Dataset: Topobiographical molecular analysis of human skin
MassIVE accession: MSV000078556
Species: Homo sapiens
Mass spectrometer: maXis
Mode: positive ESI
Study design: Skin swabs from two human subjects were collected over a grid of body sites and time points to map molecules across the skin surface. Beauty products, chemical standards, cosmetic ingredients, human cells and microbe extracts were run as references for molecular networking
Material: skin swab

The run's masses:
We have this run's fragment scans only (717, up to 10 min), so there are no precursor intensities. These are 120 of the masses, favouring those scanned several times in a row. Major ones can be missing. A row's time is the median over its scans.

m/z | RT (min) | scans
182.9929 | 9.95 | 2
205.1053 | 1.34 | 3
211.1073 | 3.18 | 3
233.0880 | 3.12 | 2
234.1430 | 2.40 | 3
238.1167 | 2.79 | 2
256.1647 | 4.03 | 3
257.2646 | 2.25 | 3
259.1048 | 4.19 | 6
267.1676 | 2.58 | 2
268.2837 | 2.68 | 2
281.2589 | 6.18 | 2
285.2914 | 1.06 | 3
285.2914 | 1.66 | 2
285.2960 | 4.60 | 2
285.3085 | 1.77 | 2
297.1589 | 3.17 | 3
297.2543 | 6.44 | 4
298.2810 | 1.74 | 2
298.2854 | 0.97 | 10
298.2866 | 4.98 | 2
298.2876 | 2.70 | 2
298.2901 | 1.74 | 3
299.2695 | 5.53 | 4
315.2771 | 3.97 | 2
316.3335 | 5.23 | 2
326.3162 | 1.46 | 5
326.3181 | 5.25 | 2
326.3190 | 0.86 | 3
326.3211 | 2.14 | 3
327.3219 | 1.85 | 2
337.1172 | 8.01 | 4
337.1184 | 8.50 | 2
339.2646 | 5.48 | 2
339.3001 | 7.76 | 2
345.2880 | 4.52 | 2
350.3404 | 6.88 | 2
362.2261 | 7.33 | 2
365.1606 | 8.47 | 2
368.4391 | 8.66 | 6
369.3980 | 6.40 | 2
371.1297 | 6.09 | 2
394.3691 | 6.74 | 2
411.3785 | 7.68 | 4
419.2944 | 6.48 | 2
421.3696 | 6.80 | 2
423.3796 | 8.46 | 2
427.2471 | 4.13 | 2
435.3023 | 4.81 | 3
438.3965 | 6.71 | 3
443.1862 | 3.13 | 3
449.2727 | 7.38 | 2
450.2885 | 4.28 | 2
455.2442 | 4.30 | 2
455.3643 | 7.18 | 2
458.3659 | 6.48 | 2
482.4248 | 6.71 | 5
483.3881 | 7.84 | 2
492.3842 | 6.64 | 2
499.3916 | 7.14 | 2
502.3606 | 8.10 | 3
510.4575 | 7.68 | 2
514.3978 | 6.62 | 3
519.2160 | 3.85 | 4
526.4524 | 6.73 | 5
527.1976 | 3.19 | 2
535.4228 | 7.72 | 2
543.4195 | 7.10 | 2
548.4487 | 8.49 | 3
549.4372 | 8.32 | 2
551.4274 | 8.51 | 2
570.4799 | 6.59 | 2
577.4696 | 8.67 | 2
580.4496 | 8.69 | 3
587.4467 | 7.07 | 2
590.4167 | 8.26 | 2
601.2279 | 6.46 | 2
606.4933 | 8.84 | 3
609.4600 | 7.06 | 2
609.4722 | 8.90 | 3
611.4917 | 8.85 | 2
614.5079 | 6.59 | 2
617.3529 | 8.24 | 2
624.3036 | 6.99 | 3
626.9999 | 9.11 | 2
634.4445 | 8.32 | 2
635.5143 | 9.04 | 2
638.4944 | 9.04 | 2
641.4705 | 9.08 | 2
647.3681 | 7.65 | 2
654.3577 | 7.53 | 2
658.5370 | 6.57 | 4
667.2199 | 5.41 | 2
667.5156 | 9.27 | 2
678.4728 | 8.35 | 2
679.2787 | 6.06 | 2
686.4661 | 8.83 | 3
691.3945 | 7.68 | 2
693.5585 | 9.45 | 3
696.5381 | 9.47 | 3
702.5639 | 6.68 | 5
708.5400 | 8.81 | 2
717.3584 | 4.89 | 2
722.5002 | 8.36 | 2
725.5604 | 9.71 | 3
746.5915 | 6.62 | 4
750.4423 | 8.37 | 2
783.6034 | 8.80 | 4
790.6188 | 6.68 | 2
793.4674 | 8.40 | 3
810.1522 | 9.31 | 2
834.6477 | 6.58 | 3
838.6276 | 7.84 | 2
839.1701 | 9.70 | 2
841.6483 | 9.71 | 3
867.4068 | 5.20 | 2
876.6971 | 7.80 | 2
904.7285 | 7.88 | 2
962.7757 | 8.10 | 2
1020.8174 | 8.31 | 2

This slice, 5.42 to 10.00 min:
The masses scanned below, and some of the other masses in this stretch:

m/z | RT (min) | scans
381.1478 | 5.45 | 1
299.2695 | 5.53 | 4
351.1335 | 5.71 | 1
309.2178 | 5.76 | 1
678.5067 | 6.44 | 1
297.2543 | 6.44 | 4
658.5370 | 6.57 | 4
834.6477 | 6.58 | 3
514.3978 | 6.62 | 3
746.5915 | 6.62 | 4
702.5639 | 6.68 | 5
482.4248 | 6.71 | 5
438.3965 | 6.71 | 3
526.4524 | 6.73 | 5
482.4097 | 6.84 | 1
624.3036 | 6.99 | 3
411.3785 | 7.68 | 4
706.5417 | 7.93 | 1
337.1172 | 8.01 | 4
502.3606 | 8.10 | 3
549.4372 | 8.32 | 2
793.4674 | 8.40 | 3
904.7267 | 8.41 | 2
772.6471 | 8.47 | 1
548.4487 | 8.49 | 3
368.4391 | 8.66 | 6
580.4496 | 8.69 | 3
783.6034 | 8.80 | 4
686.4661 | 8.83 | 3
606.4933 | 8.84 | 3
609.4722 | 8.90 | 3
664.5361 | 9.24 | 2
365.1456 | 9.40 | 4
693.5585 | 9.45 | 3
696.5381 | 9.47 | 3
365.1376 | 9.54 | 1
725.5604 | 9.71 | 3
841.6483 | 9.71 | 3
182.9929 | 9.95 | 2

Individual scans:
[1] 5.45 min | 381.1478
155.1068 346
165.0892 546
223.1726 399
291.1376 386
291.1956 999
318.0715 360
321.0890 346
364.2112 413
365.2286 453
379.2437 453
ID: Tentative composition C17H26NaO8+. Another ion of the same compound would help confirm this.

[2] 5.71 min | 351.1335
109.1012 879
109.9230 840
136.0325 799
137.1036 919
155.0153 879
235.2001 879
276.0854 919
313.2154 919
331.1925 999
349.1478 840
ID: Tentative composition C18H20N2NaO4+. Another ion of the same compound would help confirm this.

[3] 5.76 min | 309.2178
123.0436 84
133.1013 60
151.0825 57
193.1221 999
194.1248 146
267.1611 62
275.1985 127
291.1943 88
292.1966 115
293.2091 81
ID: Likely formula C17H28N2O3 ([M+H]+, ion C17H29N2O3+). Estimated probability 0.70.
Assigned peaks:
123.0436 = C7H7O2+
133.1013 = C10H13+
193.1221 = C12H17O2+

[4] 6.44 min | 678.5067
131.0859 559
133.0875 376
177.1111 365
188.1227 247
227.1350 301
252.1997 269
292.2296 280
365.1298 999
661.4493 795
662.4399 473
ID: Tentative composition C36H73NO8P+. A better scan would help confirm this.

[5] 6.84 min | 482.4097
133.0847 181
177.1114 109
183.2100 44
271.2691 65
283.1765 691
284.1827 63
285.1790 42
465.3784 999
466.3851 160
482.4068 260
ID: Likely formula C25H52O7 ([M+NH4]+, ion C25H56NO7+). Estimated probability 0.86. Likely class: Organooxygen compounds.
Assigned peaks:
183.2100 = C13H27+
283.1765 = C12H27O7+
465.3784 = C25H53O7+ (NH3 lost)
482.4068 = C25H56NO7+ precursor
Possible structures for C25H52O7 [M+NH4]+ (probability):
CCCCCCCCCCCCCOCCOCCOCCOCCOCCOCCO (0.33)
CC(C)CCCCCCCCCCOCCOCCOCCOCCOCCOCCO (0.15)
something else (0.52)

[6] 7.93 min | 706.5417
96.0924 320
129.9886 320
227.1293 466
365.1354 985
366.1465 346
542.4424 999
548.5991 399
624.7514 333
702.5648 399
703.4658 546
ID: Tentatively the lipid PC 30:0 (C38H76NO8P, [M+H]+). A better scan would help confirm this. Estimated probability 0.69.

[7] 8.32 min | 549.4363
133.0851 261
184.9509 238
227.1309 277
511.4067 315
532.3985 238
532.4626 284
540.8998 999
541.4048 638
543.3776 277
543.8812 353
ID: Tentative composition C30H61O8+. Another ion of the same compound would help confirm this.

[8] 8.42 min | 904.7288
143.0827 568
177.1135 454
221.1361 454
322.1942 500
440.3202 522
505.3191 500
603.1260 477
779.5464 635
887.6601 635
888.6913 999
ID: Tentative composition C58H98NO6+. A better scan would help confirm this.

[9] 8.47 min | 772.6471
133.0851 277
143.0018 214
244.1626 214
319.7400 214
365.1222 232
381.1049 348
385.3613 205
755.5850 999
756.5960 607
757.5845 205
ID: Tentative composition C48H86NO6+.

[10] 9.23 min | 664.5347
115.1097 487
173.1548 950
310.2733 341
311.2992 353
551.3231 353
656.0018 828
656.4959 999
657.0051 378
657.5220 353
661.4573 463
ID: Tentative composition C36H74NO9+. A better scan would help confirm this.

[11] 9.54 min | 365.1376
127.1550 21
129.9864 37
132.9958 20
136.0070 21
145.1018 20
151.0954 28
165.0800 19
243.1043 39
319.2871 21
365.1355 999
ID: Tentative composition C20H22NaO5+. A better scan would help confirm this.

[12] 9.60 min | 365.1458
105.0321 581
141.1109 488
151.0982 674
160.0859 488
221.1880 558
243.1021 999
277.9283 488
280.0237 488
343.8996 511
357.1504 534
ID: Tentative composition C19H22N2NaO4+. Another ion of the same compound would help confirm this.

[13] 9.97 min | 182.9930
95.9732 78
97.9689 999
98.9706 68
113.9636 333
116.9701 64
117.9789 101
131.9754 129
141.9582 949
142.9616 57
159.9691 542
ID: Reads as inorganic or metal-containing ion. Estimated probability 0.80.

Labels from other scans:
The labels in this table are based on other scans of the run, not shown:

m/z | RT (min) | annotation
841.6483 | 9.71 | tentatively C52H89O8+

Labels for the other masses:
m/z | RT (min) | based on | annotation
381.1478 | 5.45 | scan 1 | tentatively C17H26NaO8+
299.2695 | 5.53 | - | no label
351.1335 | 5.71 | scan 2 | tentatively C18H20N2NaO4+
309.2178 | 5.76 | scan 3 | probably C17H28N2O3 [M+H]+
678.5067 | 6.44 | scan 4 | tentatively C36H73NO8P+
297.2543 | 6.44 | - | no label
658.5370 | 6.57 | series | likely an ethoxylated polymer, in a series 44.026 Da apart in neutral mass
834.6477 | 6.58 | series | likely an ethoxylated polymer, in a series 44.026 Da apart in neutral mass
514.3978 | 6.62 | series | likely an ethoxylated polymer, in a series 44.026 Da apart in neutral mass
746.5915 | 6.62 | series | likely an ethoxylated polymer, in a series 44.026 Da apart in neutral mass
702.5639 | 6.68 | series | likely an ethoxylated polymer, in a series 44.026 Da apart in neutral mass
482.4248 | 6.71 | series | likely an ethoxylated polymer, in a series 44.026 Da apart in neutral mass
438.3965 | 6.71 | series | likely an ethoxylated polymer, in a series 44.026 Da apart in neutral mass
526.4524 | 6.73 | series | likely an ethoxylated polymer, in a series 44.026 Da apart in neutral mass
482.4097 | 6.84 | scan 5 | probably C25H52O7 [M+NH4]+
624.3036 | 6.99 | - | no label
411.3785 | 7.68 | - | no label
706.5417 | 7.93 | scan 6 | tentatively PC 30:0, C38H76NO8P [M+H]+
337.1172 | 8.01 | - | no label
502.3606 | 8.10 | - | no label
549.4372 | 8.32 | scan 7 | tentatively C30H61O8+
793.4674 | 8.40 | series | likely an ethoxylated polymer, in a series 44.026 Da apart in neutral mass
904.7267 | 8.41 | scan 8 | tentatively C58H98NO6+
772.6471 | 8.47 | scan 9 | tentatively C48H86NO6+
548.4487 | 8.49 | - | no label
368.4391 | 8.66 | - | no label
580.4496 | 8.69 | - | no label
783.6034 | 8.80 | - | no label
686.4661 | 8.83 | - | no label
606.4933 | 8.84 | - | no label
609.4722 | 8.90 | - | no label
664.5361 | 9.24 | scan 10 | tentatively C36H74NO9+
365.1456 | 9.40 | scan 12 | tentatively C19H22N2NaO4+
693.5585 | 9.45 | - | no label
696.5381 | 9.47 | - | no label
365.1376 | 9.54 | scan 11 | tentatively C20H22NaO5+
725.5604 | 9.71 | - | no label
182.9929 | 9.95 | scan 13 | probably an inorganic or metal-containing ion